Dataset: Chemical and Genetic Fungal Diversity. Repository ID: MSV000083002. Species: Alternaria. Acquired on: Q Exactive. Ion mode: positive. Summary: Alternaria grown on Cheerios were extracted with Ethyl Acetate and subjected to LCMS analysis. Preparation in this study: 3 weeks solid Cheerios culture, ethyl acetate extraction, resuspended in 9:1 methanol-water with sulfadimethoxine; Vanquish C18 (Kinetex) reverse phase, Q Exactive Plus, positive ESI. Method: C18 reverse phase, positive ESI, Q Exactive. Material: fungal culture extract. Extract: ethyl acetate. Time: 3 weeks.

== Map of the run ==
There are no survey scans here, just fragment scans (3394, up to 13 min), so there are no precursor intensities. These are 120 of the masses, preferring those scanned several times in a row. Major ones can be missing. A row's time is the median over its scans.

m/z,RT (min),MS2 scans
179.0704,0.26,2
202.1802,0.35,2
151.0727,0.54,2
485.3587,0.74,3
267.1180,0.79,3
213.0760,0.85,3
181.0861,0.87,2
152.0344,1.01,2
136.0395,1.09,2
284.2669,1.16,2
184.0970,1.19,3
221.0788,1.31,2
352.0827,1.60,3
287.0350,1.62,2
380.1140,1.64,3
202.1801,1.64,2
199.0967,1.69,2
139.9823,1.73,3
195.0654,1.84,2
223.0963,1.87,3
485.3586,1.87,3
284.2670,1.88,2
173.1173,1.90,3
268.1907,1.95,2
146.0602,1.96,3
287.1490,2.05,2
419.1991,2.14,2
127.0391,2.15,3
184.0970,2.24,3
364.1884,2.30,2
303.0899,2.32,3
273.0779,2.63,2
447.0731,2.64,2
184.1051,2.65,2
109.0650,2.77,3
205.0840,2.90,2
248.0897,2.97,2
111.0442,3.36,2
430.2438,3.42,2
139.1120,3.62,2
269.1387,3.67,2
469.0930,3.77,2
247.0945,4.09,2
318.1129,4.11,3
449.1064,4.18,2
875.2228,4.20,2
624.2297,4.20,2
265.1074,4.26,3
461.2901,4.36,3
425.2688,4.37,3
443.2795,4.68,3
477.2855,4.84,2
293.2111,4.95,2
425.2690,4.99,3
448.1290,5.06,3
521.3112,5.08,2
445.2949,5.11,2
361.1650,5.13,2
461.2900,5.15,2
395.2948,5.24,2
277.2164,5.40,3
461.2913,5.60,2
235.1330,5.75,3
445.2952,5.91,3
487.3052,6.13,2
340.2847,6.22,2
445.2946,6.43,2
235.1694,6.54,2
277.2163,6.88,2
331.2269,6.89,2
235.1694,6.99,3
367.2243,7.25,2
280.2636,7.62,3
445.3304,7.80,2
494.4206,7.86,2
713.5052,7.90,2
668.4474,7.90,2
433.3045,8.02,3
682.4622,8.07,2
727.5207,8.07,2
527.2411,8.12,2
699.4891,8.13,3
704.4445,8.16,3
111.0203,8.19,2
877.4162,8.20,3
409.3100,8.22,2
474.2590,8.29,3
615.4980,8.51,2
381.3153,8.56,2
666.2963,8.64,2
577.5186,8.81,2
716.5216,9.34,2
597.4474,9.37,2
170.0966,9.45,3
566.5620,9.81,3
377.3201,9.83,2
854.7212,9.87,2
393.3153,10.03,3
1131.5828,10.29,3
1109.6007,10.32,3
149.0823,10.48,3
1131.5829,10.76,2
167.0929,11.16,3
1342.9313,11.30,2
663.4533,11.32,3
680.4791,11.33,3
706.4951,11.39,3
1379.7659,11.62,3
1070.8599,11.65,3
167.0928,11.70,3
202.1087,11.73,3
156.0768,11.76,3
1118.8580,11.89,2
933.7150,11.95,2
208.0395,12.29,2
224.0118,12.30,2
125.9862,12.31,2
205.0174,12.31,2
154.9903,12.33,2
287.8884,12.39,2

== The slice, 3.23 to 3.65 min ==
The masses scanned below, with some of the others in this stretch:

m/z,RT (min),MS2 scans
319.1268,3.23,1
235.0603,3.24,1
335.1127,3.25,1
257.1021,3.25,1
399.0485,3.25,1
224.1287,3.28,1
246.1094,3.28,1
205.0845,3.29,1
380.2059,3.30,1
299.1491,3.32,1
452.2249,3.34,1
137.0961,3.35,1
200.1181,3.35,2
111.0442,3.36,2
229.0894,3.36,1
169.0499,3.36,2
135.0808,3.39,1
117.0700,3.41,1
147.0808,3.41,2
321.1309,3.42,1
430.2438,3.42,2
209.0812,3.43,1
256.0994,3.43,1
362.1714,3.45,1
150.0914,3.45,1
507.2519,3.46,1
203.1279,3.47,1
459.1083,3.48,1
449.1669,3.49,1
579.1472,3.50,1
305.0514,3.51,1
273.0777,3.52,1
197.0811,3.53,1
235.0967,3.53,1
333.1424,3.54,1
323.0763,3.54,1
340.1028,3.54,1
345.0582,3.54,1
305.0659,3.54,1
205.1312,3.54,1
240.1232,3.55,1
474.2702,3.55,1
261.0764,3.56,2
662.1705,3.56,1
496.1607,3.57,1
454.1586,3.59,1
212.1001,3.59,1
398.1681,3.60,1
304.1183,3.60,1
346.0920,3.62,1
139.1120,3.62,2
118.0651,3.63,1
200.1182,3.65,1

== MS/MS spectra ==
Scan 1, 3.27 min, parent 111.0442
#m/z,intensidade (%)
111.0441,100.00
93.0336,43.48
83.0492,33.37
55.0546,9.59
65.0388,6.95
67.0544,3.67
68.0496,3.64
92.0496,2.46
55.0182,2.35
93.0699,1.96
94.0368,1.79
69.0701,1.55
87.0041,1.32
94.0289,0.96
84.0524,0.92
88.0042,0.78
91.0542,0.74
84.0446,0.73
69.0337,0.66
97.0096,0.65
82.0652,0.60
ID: Assigned product ions: 93.0336 C6H5O+, 83.0492 C5H7O+, 67.0544 C5H7+, 65.0388 C5H5+, 55.0546 C4H7+, 55.0182 C3H3O+. Composition C6H7O2+; not identified further.

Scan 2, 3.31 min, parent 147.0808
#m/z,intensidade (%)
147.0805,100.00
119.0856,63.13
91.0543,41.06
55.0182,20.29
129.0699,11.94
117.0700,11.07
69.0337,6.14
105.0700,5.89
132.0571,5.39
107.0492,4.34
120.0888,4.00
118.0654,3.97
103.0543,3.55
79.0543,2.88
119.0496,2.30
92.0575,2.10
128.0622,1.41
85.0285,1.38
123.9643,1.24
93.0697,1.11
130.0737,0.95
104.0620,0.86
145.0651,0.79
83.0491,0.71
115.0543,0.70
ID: Fragments: 129.0699 C10H9+, 119.0856 C9H11+, 91.0543 C7H7+, 55.0182 C3H3O+. Composition C10H11O+; not identified further.

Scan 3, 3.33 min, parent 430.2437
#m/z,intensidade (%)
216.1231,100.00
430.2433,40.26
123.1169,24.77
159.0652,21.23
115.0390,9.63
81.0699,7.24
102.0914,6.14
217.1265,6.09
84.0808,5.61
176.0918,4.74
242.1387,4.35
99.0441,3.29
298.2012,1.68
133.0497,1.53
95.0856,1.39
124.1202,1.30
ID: Assigned product ions: 216.1231 C10H18NO4+, 159.0652 C7H11O4+, 123.1169 C9H15+, 115.0390 C5H7O3+, 102.0914 C5H12NO+, 81.0699 C6H9+. Composition C21H36NO8+; not identified further.

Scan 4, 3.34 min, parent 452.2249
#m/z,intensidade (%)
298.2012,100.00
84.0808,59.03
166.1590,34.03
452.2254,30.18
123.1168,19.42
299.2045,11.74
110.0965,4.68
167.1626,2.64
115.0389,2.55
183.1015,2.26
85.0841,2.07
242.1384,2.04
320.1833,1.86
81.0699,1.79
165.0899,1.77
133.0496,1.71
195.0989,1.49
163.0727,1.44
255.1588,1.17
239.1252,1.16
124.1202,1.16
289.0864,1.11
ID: Peaks explained: 298.2012 C16H28NO4+, 84.0808 C5H10N+. Tentatively COC(=O)CCC(=O)OCCN1C(C)(C)CC(OC(=O)CCC(=O)OC)CC1(C)C (C21H35NO8, [M+Na]+).
Chance of each structure for C21H35NO8 [M+Na]+: COC(=O)CCC(=O)OCCN1C(C)(C)CC(OC(=O)CCC(=O)OC)CC1(C)C: 0.52; not listed: 0.48

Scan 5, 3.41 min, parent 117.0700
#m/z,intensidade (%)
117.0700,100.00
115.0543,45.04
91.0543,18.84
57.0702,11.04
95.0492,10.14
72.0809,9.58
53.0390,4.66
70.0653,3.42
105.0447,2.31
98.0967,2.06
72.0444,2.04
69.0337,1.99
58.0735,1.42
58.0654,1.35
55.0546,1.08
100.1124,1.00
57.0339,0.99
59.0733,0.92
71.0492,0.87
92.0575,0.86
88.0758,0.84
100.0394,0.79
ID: Fragments: 91.0543 C7H7+, 53.0390 C4H5+. Composition C9H9+; not identified further.

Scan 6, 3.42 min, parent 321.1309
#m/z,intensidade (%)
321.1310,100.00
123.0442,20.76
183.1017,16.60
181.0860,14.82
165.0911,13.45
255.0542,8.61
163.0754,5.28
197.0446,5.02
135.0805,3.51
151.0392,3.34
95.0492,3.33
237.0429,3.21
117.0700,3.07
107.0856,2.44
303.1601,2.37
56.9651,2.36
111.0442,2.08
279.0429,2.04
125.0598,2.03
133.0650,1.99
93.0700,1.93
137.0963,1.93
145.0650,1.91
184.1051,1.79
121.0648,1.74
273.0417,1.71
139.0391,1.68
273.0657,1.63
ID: Composition C15H22NaO6+; not identified further. Another ion of the same compound would help confirm this.

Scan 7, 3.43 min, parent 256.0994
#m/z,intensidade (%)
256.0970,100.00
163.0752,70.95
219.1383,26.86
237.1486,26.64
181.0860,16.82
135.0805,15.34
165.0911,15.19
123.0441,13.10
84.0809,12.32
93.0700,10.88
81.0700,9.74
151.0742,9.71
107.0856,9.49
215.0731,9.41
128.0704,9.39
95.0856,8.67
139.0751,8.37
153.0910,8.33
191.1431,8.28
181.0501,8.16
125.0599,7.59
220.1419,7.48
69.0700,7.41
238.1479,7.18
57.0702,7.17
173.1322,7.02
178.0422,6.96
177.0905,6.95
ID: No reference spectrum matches. No formula scored well. Low-mass fragments fit 135.0805 C9H11O+, 123.0441 C7H7O2+, 93.0700 C7H9+, 84.0809 C5H10N+, 81.0700 C6H9+. Possible markers: 84.0809 (lysine or pipecolate immonium).

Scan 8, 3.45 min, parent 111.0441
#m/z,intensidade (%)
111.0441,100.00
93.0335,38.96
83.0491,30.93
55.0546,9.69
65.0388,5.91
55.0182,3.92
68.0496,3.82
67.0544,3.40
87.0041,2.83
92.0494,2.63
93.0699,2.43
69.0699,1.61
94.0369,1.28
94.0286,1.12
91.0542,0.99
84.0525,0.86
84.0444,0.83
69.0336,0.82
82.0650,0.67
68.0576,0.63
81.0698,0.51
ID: Assigned product ions: 93.0335 C6H5O+, 83.0491 C5H7O+, 55.0546 C4H7+. C6H7O2+; most likely C6H6O2 as [M+H]+. No structure assigned.

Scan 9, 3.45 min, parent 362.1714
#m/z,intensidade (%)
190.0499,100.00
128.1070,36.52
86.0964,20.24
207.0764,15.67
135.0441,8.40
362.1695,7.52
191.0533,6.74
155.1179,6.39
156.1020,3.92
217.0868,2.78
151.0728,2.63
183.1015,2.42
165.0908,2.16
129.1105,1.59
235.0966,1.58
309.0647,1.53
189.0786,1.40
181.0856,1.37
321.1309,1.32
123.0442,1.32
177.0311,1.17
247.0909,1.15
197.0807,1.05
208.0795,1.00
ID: Assigned product ions: 190.0499 C10H8NO3+, 128.1070 C7H14NO+. Best ion formula, uncertain: C18H24N3O5+.

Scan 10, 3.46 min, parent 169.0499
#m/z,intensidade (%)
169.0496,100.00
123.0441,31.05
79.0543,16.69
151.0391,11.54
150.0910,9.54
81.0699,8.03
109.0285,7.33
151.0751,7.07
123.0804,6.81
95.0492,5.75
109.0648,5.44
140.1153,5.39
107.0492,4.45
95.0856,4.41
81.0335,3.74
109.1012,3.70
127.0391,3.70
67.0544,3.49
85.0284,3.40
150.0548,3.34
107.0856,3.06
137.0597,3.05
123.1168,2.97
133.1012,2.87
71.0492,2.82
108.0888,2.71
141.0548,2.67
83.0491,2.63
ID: Composition C8H9O4+; not identified further.

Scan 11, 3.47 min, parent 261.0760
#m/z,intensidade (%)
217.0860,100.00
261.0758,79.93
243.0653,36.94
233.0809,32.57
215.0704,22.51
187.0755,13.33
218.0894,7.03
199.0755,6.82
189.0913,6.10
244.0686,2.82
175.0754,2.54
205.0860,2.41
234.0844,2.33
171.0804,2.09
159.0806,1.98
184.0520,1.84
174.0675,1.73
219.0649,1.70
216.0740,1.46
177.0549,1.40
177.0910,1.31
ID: Composition C14H13O5+; not identified further.

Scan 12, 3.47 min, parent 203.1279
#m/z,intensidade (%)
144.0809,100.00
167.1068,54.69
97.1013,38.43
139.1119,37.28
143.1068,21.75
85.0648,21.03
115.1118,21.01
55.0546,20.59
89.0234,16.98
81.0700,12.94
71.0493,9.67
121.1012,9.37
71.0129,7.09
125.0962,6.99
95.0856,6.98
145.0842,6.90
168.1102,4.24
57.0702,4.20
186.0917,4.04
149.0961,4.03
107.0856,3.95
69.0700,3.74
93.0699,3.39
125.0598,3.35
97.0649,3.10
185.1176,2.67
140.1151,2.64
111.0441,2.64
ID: Assigned product ions: 167.1068 C10H15O2+, 97.1013 C7H13+. C10H19O4+; most likely C10H18O4 as [M+H]+. No structure assigned.

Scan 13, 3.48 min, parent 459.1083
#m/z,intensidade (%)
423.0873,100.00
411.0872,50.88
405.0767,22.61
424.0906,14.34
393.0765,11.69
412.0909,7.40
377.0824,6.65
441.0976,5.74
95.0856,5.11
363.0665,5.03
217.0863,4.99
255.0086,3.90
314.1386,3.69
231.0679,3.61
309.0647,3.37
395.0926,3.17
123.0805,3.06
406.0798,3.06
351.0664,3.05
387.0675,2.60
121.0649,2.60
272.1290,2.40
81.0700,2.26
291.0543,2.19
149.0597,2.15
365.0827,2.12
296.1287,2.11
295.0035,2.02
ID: Peaks explained: 441.0976 C17H11F2N10O3+, 423.0873 C17H9F2N10O2+, 411.0872 C16H9F2N10O2+, 405.0767 C17H7F2N10O+, 393.0765 C16H7F2N10O+, 377.0824 C16H7F2N10+. Formula only (level 4): C17H12F2N10O4, [M+H]+.

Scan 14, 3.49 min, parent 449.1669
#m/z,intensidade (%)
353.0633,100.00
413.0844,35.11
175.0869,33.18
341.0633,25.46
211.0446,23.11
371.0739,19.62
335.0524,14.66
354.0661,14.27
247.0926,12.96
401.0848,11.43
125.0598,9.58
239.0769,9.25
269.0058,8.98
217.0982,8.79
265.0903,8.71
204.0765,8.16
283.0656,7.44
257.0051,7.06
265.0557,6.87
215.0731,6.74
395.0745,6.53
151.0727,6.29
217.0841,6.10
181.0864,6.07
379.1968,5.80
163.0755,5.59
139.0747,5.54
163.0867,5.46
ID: C20H25N4O8+; most likely C20H24N4O8 as [M+H]+. No structure assigned. This scan alone may not settle the call.

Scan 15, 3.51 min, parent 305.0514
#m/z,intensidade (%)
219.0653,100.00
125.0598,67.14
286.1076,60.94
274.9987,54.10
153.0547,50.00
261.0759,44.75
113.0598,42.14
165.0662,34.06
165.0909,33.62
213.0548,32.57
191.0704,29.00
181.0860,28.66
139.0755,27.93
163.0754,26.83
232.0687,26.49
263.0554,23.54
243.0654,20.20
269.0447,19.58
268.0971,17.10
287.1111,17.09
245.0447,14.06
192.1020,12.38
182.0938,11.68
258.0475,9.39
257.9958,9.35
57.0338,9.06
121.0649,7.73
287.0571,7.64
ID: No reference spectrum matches. No formula scored well. Low-mass fragments fit 113.0598 C6H9O2+, 57.0338 C3H5O+.

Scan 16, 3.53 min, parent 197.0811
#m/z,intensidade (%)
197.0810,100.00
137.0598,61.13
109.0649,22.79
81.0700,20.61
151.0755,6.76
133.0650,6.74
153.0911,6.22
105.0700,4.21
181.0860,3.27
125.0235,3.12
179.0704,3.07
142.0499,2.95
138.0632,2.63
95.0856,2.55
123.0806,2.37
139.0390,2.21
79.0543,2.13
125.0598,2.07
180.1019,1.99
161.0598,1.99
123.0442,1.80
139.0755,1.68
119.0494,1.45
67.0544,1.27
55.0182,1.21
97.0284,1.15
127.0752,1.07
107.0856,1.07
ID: Peaks explained: 179.0704 C10H11O3+, 151.0755 C9H11O2+, 137.0598 C8H9O2+, 133.0650 C9H9O+, 109.0649 C7H9O+, 81.0700 C6H9+. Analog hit: Terrein | CCCC1CC(=O)C(=O)C1=O | [M+H]+ | delta +42.0106 | +C2H2O. 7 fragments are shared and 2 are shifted. So [M+H]+ of C10H12O4. Suggests an acetyl group added. The link is tentative.

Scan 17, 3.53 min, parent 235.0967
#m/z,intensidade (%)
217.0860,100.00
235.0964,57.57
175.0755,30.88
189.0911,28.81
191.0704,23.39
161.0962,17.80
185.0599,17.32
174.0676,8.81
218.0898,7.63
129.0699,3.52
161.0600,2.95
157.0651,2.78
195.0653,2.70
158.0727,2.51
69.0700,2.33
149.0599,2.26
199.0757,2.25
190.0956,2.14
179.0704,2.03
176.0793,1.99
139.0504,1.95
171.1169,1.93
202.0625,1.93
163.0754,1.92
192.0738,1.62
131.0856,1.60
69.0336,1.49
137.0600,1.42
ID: Assigned product ions: 217.0860 C13H13O3+, 191.0704 C11H11O3+, 189.0911 C12H13O2+, 175.0755 C11H11O2+. C13H15O4+; most likely C13H14O4 as [M+H]+. No structure assigned.

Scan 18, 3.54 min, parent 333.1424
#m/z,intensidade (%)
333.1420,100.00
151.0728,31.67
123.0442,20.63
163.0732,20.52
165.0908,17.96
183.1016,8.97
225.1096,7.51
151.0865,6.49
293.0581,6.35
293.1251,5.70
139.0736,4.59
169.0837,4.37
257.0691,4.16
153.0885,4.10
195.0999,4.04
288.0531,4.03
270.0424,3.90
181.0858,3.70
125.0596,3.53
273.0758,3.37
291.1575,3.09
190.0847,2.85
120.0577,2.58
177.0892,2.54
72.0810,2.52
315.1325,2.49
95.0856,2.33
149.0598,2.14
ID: Best ion formula, uncertain: C15H22N2NaO5+. Another ion of the same compound would help confirm this.

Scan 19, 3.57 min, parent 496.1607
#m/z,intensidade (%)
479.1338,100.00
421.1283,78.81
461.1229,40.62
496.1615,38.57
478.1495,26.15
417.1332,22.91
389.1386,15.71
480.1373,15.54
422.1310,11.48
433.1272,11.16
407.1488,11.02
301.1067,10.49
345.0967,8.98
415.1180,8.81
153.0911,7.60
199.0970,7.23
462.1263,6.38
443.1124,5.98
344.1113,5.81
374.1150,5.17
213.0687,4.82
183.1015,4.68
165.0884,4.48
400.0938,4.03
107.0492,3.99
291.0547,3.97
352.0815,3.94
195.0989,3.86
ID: Fragment formulas: 479.1338 C26H23O9+, 478.1495 C26H24NO8+, 461.1229 C26H21O8+, 421.1283 C24H21O7+, 417.1332 C25H21O6+, 389.1386 C24H21O5+. Composition C26H26NO9+; not identified further.

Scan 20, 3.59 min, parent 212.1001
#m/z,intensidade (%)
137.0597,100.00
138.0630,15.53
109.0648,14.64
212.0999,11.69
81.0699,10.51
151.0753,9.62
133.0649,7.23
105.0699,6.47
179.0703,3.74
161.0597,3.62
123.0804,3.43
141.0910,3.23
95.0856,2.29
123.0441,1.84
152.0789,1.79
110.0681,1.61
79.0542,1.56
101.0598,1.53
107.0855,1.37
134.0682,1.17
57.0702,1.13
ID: Composition C11H15O4+; not identified further. What was isolated is the M+1 isotope of that ion.

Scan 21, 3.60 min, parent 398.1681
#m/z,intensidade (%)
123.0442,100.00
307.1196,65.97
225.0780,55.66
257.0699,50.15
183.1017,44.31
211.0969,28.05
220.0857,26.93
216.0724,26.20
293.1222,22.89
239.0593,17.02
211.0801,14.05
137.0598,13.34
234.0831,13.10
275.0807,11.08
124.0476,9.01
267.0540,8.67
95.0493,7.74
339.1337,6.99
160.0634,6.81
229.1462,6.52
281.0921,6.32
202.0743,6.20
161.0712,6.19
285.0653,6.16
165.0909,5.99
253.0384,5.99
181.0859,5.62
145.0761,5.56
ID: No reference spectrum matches. No formula scored well. Low-mass fragments fit 145.0761 C9H9N2+, 137.0598 C8H9O2+, 123.0442 C7H7O2+, 95.0493 C6H7O+.

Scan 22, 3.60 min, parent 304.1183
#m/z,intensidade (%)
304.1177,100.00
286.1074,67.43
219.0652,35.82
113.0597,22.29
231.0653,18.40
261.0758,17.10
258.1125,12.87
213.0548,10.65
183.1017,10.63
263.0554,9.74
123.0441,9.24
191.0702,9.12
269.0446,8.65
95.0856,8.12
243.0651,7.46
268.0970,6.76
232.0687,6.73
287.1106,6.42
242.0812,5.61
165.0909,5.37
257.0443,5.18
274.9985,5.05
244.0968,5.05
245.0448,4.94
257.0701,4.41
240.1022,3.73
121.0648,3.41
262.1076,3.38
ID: Assigned ions: 286.1074 C16H16NO4+, 261.0758 C14H13O5+, 258.1125 C15H16NO3+, 231.0653 C13H11O4+, 219.0652 C12H11O4+, 113.0597 C6H9O2+. C16H18NO5+; most likely C16H17NO5 as [M+H]+. No structure assigned.

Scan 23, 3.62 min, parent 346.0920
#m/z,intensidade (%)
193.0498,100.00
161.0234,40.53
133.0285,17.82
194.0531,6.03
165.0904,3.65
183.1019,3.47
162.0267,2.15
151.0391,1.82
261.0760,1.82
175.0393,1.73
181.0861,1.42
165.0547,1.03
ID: Fragment formulas: 193.0498 C10H9O4+, 161.0234 C9H5O3+, 133.0285 C8H5O2+. Composition C17H16NO7+; not identified further.

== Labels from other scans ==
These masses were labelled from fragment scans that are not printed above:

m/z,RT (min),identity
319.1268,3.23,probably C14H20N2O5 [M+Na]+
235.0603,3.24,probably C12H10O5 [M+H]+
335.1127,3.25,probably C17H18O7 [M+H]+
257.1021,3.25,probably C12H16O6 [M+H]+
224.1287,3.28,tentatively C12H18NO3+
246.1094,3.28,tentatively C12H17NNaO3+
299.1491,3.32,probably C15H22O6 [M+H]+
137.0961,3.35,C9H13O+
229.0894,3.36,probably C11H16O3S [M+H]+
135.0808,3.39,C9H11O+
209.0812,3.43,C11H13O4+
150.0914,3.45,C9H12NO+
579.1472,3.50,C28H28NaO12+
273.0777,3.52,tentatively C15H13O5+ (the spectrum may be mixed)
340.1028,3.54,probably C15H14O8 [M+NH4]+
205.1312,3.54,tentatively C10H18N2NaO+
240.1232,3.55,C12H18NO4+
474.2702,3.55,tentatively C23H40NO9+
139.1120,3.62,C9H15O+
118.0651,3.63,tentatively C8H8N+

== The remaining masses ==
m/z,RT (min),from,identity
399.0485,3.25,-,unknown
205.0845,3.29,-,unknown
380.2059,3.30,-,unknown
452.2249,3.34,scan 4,"tentatively COC(=O)CCC(=O)OCCN1C(C)(C)CC(OC(=O)CCC(=O)OC)CC1(C)C, C21H35NO8 [M+Na]+, usually a lab contaminant"
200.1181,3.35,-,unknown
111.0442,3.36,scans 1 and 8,probably C6H6O2 [M+H]+
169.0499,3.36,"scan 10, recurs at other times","C8H9O4+ (perhaps background, or a peak's tail)"
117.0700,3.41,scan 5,probably C9H9+
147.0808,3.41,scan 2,C10H11O+
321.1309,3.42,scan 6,probably C15H22NaO6+
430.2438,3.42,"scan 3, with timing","probably [M+H]+ of the molecule that gives 452.2249 (C21H35NO8), usually a lab contaminant"
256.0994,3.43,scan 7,unknown
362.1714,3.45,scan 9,tentatively C18H24N3O5+
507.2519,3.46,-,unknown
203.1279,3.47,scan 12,probably C10H18O4 [M+H]+
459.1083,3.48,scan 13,probably C17H12F2N10O4 [M+H]+
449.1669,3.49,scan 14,probably C20H24N4O8 [M+H]+
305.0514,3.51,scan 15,unknown
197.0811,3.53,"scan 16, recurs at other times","probably C10H12O4 [M+H]+ (perhaps background, or a peak's tail)"
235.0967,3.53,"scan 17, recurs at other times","probably C13H14O4 [M+H]+ (perhaps background, or a peak's tail)"
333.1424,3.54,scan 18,tentatively C15H22N2NaO5+
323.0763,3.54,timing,probably [M+H]+ of the molecule that gives 340.1028 (C15H14O8)
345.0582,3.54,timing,probably [M+Na]+ of the molecule that gives 340.1028 (C15H14O8)
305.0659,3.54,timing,probably [M+H-H2O]+ of the molecule that gives 340.1028 (C15H14O8)
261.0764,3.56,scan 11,C14H13O5+
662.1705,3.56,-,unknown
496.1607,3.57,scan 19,C26H26NO9+
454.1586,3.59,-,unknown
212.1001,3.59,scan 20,perhaps an isotope peak of C11H15O4+
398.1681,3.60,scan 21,unknown
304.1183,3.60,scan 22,probably C16H17NO5 [M+H]+
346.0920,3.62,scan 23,C17H16NO7+
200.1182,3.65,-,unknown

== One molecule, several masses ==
- At 3.34 min, 2 masses probably come from one molecule, tentatively COC(=O)CCC(=O)OCCN1C(C)(C)CC(OC(=O)CCC(=O)OC)CC1(C)C (C21H35NO8), usually a lab contaminant: 452.2249 [M+Na]+ and 430.2438 [M+H]+.
- At 3.54 min, 4 masses probably come from one molecule, C15H14O8: 340.1028 [M+NH4]+, 323.0763 [M+H]+, 345.0582 [M+Na]+ and 305.0659 [M+H-H2O]+.